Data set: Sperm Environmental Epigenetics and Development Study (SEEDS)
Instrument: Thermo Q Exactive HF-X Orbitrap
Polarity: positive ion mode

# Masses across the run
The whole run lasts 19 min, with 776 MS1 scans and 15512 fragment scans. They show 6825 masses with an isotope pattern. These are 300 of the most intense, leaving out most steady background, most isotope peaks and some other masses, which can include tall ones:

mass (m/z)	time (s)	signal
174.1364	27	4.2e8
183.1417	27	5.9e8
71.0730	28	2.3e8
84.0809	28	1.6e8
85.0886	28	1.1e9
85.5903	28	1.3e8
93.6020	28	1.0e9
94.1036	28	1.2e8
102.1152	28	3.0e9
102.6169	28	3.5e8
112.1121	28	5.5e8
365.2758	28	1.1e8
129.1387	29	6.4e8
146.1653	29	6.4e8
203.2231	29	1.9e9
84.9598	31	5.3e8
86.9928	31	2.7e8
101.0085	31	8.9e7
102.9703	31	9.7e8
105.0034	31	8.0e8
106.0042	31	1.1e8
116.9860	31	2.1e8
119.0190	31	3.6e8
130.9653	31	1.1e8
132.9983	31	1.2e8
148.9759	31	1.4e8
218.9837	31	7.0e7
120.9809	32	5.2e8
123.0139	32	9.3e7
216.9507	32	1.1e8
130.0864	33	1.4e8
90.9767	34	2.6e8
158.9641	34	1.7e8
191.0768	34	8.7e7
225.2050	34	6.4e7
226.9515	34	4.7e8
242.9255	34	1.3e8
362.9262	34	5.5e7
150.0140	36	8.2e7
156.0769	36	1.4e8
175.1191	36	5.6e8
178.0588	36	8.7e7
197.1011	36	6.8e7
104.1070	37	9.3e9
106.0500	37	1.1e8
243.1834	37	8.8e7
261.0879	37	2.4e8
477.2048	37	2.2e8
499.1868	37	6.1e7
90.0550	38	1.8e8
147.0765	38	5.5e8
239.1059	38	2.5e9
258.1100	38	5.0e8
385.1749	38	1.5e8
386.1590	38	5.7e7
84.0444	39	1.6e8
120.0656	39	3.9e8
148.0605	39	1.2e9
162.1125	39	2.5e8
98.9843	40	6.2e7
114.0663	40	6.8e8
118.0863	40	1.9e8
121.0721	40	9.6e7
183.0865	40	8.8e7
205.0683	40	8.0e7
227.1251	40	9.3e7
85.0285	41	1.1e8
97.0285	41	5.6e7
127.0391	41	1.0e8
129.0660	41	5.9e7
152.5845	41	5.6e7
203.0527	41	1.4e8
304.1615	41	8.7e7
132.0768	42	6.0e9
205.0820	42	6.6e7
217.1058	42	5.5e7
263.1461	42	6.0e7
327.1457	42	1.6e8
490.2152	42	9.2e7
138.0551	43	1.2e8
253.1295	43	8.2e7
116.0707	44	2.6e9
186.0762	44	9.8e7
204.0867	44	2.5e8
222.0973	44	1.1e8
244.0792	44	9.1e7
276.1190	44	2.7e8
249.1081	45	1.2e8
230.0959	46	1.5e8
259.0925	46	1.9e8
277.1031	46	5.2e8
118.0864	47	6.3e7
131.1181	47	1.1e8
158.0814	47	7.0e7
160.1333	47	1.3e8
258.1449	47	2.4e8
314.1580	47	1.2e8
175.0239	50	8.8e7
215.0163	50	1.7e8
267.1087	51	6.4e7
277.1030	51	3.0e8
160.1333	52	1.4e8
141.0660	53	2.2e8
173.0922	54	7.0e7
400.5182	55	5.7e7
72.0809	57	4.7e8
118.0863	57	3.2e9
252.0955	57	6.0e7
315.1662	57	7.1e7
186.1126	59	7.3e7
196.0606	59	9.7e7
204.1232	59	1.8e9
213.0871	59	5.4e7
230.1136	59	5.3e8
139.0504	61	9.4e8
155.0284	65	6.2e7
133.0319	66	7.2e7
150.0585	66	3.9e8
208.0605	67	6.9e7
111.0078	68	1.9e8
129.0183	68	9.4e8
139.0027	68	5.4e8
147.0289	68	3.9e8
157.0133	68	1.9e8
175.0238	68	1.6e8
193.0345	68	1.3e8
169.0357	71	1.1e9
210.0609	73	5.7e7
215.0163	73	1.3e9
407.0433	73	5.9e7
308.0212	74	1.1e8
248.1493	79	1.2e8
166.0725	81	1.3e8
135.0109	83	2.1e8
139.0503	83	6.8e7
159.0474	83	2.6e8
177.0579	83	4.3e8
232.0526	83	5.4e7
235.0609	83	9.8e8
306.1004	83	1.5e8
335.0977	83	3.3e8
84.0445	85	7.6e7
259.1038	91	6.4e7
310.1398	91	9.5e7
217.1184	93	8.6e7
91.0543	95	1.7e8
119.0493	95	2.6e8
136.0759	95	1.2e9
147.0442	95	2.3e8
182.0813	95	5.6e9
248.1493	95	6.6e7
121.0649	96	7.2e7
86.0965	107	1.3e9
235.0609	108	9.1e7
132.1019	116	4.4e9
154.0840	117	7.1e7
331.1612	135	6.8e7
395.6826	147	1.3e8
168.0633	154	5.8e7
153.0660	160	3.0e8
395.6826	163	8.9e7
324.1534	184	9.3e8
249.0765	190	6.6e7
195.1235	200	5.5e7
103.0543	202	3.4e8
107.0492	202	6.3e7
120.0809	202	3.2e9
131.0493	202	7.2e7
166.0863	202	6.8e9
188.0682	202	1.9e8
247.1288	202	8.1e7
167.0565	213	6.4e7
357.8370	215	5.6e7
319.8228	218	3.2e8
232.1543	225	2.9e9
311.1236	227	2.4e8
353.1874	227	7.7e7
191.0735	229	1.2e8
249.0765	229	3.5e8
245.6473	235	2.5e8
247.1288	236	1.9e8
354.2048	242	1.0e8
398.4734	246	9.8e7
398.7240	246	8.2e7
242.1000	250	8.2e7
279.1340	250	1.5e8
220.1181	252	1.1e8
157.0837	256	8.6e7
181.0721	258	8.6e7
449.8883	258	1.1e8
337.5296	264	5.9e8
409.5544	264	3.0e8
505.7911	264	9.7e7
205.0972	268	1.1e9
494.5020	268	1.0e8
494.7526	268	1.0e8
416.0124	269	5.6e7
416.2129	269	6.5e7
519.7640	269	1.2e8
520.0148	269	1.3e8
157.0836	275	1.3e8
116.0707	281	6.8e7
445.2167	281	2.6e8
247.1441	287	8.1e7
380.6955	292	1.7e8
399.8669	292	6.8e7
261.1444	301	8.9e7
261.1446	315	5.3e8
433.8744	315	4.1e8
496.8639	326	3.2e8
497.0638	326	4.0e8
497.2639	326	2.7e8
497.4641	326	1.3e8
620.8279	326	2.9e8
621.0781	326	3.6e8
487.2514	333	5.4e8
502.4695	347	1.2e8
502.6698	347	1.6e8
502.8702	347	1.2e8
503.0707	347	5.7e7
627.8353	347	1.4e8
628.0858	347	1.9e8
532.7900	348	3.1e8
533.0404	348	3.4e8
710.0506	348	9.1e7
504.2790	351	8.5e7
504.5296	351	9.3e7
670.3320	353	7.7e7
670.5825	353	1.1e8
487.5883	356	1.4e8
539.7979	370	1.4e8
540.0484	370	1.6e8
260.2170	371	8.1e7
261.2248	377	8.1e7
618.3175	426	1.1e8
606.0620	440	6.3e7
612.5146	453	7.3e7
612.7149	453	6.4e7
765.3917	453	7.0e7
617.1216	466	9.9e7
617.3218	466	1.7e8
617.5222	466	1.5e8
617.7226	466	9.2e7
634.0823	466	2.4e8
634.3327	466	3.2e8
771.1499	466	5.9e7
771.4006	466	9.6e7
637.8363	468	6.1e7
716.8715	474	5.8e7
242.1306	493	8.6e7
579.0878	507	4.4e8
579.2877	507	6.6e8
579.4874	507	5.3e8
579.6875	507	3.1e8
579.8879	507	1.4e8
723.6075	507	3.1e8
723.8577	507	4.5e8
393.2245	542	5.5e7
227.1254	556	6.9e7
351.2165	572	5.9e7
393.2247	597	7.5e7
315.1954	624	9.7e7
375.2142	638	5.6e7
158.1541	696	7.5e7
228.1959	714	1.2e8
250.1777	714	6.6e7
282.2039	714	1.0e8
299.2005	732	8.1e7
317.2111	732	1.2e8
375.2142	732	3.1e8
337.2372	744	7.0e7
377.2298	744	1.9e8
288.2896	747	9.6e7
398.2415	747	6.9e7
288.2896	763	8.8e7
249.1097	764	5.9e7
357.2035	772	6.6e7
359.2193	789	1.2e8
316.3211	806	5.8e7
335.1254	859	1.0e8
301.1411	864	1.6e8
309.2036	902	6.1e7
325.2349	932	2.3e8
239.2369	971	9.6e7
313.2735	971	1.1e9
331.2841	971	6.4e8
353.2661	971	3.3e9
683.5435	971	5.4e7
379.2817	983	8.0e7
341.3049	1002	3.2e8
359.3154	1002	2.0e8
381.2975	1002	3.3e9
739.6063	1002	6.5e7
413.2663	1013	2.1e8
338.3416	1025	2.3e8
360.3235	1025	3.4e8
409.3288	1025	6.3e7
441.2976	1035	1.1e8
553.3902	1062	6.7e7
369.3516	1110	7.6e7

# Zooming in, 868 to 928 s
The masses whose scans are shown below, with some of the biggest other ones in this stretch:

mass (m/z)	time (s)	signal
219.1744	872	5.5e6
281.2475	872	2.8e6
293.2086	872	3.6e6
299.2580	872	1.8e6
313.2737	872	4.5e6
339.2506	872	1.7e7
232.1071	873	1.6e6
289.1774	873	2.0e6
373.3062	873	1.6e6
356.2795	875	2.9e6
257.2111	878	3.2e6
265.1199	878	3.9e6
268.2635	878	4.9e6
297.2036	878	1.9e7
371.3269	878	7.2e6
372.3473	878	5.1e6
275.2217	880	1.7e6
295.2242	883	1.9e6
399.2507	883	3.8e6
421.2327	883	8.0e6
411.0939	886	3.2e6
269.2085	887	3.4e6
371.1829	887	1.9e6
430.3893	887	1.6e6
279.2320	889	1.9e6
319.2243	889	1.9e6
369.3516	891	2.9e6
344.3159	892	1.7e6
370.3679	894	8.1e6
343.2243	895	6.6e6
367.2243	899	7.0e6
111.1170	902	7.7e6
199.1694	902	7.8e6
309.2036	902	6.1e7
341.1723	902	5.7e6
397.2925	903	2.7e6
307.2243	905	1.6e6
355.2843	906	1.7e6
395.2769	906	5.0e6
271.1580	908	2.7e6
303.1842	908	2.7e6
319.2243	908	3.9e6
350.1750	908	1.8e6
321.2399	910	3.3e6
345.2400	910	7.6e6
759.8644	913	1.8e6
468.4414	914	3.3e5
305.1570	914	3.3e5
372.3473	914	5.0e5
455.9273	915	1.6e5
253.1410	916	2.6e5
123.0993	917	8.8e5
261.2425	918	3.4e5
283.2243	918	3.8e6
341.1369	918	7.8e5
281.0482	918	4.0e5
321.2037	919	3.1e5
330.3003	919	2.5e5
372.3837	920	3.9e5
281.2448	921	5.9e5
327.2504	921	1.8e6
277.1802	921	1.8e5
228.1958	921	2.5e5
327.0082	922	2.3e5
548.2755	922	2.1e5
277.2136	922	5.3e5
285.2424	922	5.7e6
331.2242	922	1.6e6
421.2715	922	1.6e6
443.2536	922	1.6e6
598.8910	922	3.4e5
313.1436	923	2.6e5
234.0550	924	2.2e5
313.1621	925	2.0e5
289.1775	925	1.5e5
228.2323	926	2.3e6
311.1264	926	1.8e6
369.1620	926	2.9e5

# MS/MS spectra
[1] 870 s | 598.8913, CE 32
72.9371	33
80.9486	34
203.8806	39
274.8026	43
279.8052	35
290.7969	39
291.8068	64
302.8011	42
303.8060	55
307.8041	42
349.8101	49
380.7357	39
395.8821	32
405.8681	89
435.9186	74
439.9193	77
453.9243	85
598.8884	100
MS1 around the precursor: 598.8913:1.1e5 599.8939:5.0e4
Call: Reads as inorganic or metal-containing ion. Estimated probability 0.80.

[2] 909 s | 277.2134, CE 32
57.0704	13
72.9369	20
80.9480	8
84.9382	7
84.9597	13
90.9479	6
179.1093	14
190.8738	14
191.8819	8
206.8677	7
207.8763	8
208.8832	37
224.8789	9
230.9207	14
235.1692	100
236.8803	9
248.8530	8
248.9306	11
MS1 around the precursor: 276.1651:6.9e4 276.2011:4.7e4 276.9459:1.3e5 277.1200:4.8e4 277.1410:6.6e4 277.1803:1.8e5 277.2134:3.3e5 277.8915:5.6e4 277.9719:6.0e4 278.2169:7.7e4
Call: Ion formula C16H30NaO2+; adduct and structure open. Another ion of the same compound would help confirm this. The spectrum may be mixed.

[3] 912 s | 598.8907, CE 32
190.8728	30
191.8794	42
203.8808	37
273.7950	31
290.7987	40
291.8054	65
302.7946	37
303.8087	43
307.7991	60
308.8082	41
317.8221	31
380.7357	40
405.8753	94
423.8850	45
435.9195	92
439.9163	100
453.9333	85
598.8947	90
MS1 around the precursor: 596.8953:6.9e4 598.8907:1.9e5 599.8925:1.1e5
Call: Reads as inorganic or metal-containing ion. Estimated probability 0.80.

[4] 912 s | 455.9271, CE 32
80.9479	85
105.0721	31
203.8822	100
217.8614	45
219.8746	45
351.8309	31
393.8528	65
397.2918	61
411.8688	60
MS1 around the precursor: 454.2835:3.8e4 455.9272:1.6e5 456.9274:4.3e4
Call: Reads as inorganic or metal-containing ion. Estimated probability 0.65.

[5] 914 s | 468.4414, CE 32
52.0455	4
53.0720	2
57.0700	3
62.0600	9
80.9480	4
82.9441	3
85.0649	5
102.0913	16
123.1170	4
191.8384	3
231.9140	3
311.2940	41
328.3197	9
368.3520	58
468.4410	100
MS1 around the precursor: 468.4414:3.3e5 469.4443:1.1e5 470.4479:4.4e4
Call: Likely CCCCCCCCCCCCCCCCCC(=O)OCCN1C(C)(C)CC(O)CC1(C)C or a close isomer (C29H57NO3, [M+H]+). Estimated probability 0.71. Class: Fatty Acyls.
Peaks: 468.4410 precursor; 368.3520 C23H46NO2+; 311.2940 C20H39O2+; 123.1170 C9H15+; 102.0913 C5H12NO+; 85.0649 C5H9O+; 62.0600 C2H8NO+; 57.0700 C4H9+

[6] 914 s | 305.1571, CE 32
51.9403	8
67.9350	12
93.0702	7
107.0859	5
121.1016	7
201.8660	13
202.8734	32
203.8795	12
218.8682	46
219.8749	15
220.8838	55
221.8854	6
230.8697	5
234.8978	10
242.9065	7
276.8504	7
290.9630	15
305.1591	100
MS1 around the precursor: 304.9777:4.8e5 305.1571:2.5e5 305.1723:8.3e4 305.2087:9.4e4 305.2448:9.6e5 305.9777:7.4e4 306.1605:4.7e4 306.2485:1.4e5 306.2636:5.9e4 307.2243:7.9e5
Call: Ion formula probably C18H25O2S+. A better scan would help confirm this. The spectrum may be mixed.

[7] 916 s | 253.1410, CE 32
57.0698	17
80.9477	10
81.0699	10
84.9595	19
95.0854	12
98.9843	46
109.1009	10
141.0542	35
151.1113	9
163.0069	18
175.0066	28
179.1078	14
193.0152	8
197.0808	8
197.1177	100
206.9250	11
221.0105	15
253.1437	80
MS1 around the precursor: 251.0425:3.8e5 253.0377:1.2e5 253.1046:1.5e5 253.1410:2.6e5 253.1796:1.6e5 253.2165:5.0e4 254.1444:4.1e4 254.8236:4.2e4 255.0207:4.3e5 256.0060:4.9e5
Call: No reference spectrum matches. Formula: undetermined. Small ions: 109.1009 C8H13+, 95.0854 C7H11+, 81.0699 C6H9+, 57.0698 C4H9+. The spectrum may be mixed.

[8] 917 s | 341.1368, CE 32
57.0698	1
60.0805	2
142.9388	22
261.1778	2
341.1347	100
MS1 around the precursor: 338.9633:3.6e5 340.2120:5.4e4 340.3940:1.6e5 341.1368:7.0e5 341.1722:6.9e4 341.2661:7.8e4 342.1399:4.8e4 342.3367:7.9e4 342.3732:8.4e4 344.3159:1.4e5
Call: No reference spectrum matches. Formula: undetermined. Small ions: 60.0805 C3H10N+, 57.0698 C4H9+.

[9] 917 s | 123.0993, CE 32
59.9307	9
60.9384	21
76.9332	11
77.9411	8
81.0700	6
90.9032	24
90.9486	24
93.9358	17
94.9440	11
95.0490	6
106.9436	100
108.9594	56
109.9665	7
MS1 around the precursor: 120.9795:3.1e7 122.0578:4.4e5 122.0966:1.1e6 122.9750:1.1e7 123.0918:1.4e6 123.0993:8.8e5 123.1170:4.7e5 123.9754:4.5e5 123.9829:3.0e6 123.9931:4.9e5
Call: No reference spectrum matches. Formula: undetermined. The spectrum may be mixed.

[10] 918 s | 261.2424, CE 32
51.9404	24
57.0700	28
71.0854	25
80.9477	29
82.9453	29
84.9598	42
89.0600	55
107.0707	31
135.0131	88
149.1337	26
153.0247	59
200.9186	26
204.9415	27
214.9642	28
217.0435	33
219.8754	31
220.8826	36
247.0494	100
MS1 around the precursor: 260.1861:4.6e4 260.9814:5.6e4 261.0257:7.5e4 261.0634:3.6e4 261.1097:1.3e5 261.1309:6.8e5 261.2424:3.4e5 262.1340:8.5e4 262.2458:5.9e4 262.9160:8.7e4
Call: Ion formula probably C15H33O3+. This spectrum alone may not be enough to confirm it. The spectrum may be mixed.

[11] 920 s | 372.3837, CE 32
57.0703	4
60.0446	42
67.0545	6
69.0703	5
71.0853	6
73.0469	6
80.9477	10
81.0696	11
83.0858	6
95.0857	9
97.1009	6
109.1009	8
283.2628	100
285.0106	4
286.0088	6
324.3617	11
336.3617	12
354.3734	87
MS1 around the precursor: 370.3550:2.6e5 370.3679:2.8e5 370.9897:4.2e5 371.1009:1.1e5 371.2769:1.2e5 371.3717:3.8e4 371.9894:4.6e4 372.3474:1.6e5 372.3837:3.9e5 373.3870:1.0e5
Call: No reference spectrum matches. Ranked ion formulas (unconfirmed): C23H50NO2+, score 0.97. The first would be C23H49NO2 as [M+H]+. Under C23H50NO2+: fragment formulas: 354.3734 C23H48NO+, 109.1009 C8H13+, 97.1009 C7H13+, 95.0857 C7H11+, 83.0858 C6H11+, 81.0696 C6H9+, 71.0853 C5H11+, 69.0703 C5H9+, 67.0545 C5H7+, 60.0446 C2H6NO+, 57.0703 C4H9+. Mass differences fit H2O to 354.3734, 2 H2O to 336.3617.

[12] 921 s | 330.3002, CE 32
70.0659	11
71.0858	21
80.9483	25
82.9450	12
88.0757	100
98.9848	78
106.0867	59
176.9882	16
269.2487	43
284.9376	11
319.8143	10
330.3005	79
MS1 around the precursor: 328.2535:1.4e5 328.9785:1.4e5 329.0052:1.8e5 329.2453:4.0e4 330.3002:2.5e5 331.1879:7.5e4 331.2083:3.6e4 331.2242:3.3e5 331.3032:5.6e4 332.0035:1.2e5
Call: [M+H]+ of C19H39NO3; a weak lead is N,N-bis(2-hydroxyethyl)pentadecanamide, CCCCCCCCCCCCCCC(=O)N(CCO)CCO or something close to it. Estimated probability 0.51. Class: Fatty Acyls.
Possible structures for C19H39NO3 [M+H]+ (probability): N,N-bis(2-hydroxyethyl)pentadecanamide, CCCCCCCCCCCCCCC(=O)N(CCO)CCO, p=0.41; other, p=0.59
Peaks: 330.3005 precursor; 269.2487 C17H33O2+; 106.0867 C4H12NO2+; 88.0757 C4H10NO+; 71.0858 C5H11+; 70.0659 C4H8N+

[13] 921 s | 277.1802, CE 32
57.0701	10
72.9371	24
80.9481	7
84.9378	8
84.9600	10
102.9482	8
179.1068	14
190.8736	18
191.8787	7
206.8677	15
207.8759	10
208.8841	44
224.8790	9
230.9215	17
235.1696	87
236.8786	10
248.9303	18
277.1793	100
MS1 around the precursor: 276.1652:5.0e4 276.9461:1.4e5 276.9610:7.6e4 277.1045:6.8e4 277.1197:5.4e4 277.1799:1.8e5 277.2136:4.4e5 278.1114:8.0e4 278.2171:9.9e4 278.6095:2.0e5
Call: Ion formula probably C17H25O3+. The spectrum may be mixed.

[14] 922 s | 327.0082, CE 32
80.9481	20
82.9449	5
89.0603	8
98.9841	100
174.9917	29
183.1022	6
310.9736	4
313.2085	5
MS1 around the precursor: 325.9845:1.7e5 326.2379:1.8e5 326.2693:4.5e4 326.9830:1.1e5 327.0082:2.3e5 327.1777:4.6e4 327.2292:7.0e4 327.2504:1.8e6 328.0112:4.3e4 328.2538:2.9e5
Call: Ion formula probably C9H19Cl3O4P+. This spectrum alone may not be enough to confirm it. Estimated probability 0.82. The spectrum may be mixed.

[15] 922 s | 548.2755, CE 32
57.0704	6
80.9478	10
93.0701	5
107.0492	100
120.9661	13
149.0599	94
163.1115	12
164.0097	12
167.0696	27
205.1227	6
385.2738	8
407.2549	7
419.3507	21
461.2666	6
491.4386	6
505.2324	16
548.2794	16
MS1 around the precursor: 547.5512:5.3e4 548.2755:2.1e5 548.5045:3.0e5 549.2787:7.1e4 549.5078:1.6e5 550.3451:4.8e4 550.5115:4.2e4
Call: A weak lead: LPE 22:6, C27H44NO7P, [M+Na]+. Estimated probability 0.51. The spectrum may be mixed.
Peaks: 548.2794 precursor; 505.2324 C25H39NaO7P+; 461.2666 C23H42O7P+; 385.2738 C25H37O3+; 205.1227 C13H17O2+; 167.0696 C9H11O3+; 163.1115 C11H15O+; 149.0599 C9H9O2+; 107.0492 C7H7O+; 93.0701 C7H9+; 57.0704 C4H9+

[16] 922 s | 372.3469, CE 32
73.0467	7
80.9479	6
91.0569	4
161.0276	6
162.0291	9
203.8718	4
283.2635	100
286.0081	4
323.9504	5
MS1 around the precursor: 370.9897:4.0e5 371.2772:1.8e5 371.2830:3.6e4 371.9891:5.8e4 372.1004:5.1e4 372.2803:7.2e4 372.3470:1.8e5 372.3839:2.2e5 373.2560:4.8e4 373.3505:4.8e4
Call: Ion formula C22H46NO3+; adduct and structure open. A better scan would help confirm this. Estimated probability 0.92. The spectrum may be mixed.
Possible structures (probability): 2-hexadecanoyloxyethyl-(2-hydroxyethyl)-dimethylazanium, CCCCCCCCCCCCCCCC(=O)OCC[N+](C)(C)CCO as [M]+, p=0.12; 6-heptadecyl-4-hydroxyoxan-2-one, CCCCCCCCCCCCCCCCCC1CC(O)CC(=O)O1 as [M+NH4]+, p=0.03; other, p=0.85
Peaks: 283.2635 C18H35O2+

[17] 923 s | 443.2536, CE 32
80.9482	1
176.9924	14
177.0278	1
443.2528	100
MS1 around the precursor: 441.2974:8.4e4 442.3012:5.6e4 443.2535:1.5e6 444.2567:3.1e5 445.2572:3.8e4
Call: Ion formula probably C21H41NaO6P+. Estimated probability 0.81. Class: Glycerophospholipids.
Peaks: 443.2528 precursor; 176.9924 C3H7NaO5P+

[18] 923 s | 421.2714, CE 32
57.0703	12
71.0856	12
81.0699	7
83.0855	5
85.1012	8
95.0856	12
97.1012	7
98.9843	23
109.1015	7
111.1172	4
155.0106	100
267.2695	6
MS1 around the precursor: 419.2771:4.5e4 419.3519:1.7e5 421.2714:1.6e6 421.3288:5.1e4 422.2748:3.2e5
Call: Ion formula probably C21H42O6P+. Estimated probability 0.74. Class: Glycerophospholipids.
Possible structures for C21H41O6P [M+H]+ (probability): CPA(18:0/0:0), CCCCCCCCCCCCCCCCCC(=O)OCC1COP(=O)(O)O1, p=0.41; other, p=0.59
Peaks: 155.0106 C3H8O5P+; 111.1172 C8H15+; 109.1015 C8H13+; 98.9843 H4O4P+; 97.1012 C7H13+; 95.0856 C7H11+; 85.1012 C6H13+; 83.0855 C6H11+; 81.0699 C6H9+; 71.0856 C5H11+; 57.0703 C4H9+

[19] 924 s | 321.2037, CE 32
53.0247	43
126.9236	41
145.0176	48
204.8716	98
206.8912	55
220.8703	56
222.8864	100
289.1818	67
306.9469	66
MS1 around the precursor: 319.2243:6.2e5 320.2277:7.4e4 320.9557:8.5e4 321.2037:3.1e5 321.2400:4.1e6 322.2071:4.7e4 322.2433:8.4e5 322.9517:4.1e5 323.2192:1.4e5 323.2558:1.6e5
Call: Ion formula probably C17H30NaO4+. Another ion of the same compound would help confirm this. The spectrum may be mixed.

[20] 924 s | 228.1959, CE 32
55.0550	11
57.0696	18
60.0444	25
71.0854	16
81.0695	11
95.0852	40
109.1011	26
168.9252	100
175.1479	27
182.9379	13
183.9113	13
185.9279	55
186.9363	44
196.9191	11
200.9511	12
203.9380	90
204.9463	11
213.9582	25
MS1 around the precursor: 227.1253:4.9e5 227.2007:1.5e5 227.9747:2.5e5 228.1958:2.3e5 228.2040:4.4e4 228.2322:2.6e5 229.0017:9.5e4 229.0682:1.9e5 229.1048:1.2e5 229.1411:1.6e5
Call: Ion formula probably C13H26NO2+. The spectrum may be mixed.

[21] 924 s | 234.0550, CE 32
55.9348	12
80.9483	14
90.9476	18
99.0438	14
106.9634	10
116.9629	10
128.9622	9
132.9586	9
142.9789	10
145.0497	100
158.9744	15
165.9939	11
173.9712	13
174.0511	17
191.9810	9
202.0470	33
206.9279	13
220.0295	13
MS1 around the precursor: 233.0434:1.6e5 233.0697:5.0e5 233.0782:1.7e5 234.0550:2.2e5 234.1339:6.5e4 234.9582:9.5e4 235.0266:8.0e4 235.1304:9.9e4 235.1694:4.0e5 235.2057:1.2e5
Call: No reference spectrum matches. Formula: undetermined. Small ions: 145.0497 C6H9O4+, 99.0438 C5H7O2+.

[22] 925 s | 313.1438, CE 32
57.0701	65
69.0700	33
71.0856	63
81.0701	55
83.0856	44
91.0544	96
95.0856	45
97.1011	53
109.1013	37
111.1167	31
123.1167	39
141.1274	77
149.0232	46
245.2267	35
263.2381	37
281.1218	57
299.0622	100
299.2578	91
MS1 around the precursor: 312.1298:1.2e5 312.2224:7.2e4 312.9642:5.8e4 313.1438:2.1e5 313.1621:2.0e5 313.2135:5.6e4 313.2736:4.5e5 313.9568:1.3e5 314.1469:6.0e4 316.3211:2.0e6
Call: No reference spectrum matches. Formula: undetermined. Small ions: 149.0232 C8H5O3+, 141.1274 C9H17O+, 123.1167 C9H15+, 111.1167 C8H15+, 109.1013 C8H13+, 97.1011 C7H13+, 95.0856 C7H11+, 91.0544 C7H7+, 83.0856 C6H11+, 81.0701 C6H9+, 71.0856 C5H11+, 69.0700 C5H9+, 57.0701 C4H9+. Possible markers: 149.0232 (phthalate), 91.0544 (benzyl or tropylium). The spectrum may be mixed.

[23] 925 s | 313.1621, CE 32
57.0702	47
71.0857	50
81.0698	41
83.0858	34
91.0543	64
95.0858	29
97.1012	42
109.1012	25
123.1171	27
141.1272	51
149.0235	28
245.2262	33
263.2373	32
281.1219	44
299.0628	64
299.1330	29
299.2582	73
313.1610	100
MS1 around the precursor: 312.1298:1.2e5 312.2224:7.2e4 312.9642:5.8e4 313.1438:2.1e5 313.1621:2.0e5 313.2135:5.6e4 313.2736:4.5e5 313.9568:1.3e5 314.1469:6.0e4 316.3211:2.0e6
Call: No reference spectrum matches. Formula: undetermined. Small ions: 141.1272 C9H17O+, 123.1171 C9H15+, 109.1012 C8H13+, 97.1012 C7H13+, 95.0858 C7H11+, 91.0543 C7H7+, 83.0858 C6H11+, 81.0698 C6H9+, 71.0857 C5H11+, 57.0702 C4H9+. Possible markers: 91.0543 (benzyl or tropylium). The spectrum may be mixed.

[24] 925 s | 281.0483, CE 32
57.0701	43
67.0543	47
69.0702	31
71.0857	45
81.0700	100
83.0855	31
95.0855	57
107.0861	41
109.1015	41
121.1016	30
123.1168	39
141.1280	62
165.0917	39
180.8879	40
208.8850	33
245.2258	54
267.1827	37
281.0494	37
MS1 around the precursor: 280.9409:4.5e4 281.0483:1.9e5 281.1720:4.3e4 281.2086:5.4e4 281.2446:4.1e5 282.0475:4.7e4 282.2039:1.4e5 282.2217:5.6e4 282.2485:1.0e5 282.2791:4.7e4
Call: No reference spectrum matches. Formula: undetermined. Small ions: 107.0861 C8H11+, 95.0855 C7H11+, 81.0700 C6H9+, 71.0857 C5H11+, 69.0702 C5H9+, 67.0543 C5H7+, 57.0701 C4H9+. The spectrum may be mixed.

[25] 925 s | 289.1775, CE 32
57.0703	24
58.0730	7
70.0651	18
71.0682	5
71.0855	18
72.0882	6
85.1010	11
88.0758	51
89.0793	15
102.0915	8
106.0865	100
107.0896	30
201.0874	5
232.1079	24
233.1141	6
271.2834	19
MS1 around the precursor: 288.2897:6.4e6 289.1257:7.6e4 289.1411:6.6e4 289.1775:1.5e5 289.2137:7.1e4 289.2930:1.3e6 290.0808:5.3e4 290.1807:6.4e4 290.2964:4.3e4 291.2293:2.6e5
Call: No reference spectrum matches. Formula: undetermined. Small ions: 106.0865 C4H12NO2+, 102.0915 C5H12NO+, 88.0758 C4H10NO+, 85.1010 C6H13+, 71.0855 C5H11+, 70.0651 C4H8N+, 57.0703 C4H9+. Possible markers: 70.0651 (proline immonium). The spectrum may be mixed.

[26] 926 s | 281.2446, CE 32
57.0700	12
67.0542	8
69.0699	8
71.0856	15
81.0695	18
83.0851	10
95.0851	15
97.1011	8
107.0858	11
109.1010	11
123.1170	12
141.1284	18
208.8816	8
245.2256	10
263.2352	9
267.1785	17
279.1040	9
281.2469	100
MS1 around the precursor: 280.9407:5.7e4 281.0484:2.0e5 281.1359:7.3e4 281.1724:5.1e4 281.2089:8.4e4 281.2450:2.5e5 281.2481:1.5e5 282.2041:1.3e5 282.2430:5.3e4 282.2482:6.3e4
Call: Possibly a dimer of the ion at 141.1284. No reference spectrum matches. Formula: undetermined. Mass differences fit H2O to 263.2352. Small ions: 81.0695 C6H9+, 71.0856 C5H11+, 69.0699 C5H9+, 67.0542 C5H7+, 57.0700 C4H9+. The spectrum may be mixed.

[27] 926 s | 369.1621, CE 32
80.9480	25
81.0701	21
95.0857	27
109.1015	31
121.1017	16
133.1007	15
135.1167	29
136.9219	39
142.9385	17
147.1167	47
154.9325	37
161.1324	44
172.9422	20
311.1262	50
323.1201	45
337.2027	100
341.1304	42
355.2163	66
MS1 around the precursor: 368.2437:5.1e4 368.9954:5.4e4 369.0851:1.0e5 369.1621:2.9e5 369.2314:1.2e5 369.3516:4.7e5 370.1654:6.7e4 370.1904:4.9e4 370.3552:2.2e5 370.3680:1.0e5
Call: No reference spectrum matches. Formula: undetermined. Mass differences fit C2H4 to 341.1304, C2H6O to 323.1201. Small ions: 161.1324 C12H17+, 147.1167 C11H15+, 135.1167 C10H15+, 121.1017 C9H13+, 109.1015 C8H13+, 95.0857 C7H11+, 81.0701 C6H9+. The spectrum may be mixed.

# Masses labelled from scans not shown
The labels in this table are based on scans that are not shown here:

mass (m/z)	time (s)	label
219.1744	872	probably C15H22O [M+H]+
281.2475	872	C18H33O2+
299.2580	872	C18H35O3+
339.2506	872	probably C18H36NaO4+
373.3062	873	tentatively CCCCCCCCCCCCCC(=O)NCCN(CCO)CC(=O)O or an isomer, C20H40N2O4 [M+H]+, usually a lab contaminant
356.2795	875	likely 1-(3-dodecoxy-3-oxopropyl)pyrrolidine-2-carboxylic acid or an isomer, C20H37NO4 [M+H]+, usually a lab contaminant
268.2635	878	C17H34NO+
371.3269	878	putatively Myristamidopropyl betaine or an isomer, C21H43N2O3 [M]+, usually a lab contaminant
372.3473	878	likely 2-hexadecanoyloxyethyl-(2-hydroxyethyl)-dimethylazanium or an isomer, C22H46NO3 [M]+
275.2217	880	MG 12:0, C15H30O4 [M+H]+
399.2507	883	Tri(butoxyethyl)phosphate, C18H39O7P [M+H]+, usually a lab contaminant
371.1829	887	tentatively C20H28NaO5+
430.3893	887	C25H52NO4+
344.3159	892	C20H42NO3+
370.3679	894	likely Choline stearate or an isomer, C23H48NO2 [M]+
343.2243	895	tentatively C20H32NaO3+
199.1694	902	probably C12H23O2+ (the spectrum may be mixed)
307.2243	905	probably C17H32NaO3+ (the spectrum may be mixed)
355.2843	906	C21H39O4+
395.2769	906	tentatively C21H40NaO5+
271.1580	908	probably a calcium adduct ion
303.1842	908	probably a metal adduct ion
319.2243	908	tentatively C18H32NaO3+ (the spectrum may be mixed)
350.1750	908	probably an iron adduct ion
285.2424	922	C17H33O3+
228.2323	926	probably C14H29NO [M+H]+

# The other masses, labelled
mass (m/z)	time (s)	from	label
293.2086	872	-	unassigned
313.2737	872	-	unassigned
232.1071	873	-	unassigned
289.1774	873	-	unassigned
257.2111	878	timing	probably [M+H-H2O]+ of the molecule that gives 275.2217 (MG 12:0)
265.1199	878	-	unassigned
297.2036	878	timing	probably [M+Na]+ of the molecule that gives 275.2217 (MG 12:0)
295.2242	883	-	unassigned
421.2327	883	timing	probably [M+Na]+ of the molecule that gives 399.2507 (Tri(butoxyethyl)phosphate), usually a lab contaminant
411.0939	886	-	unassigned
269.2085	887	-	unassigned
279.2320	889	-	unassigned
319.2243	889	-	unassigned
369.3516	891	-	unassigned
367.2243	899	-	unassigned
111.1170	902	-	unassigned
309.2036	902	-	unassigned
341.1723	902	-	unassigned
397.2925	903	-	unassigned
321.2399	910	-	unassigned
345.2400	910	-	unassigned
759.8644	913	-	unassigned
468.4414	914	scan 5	likely CCCCCCCCCCCCCCCCCC(=O)OCCN1C(C)(C)CC(O)CC1(C)C or an isomer, C29H57NO3 [M+H]+, usually a lab contaminant
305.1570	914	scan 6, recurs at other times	tentatively C18H25O2S+ (the spectrum may be mixed) (perhaps background, or a peak's tail)
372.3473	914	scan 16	probably C22H46NO3+ (the spectrum may be mixed)
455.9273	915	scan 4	probably an inorganic or metal-containing ion
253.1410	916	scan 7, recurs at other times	unassigned (perhaps background, or a peak's tail)
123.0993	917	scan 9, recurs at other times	unassigned (perhaps background, or a peak's tail)
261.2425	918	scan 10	tentatively C15H33O3+ (the spectrum may be mixed)
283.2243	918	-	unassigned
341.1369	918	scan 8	unassigned
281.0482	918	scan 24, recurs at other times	unassigned (perhaps background, or a peak's tail)
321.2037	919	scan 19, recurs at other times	tentatively C17H30NaO4+ (the spectrum may be mixed) (perhaps background, or a peak's tail)
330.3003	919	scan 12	tentatively N,N-bis(2-hydroxyethyl)pentadecanamide or an isomer, C19H39NO3 [M+H]+, usually a lab contaminant
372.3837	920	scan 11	unassigned
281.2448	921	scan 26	unassigned
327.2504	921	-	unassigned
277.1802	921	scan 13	tentatively C17H25O3+ (the spectrum may be mixed)
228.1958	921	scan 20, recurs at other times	tentatively C13H26NO2+ (the spectrum may be mixed) (perhaps background, or a peak's tail)
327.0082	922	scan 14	tentatively C9H19Cl3O4P+ (the spectrum may be mixed)
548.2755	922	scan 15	tentatively LPE 22:6, C27H44NO7P [M+Na]+ (the spectrum may be mixed)
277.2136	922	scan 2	probably C16H30NaO2+ (the spectrum may be mixed)
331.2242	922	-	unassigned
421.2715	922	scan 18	tentatively C21H42O6P+
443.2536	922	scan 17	tentatively C21H41NaO6P+
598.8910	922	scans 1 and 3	probably an inorganic or metal-containing ion
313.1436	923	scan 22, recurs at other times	unassigned (perhaps background, or a peak's tail)
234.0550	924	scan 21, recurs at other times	unassigned (perhaps background, or a peak's tail)
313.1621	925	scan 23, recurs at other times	unassigned (perhaps background, or a peak's tail)
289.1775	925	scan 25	unassigned
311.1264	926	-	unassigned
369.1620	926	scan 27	unassigned

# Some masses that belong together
- At 880 s, 3 masses probably come from one molecule, MG 12:0 (C15H30O4): 275.2217 [M+H]+, 297.2036 [M+Na]+ and 257.2111 [M+H-H2O]+.
- At 883 s, 2 masses probably come from one molecule, Tri(butoxyethyl)phosphate (C18H39O7P), usually a lab contaminant: 399.2507 [M+H]+ and 421.2327 [M+Na]+.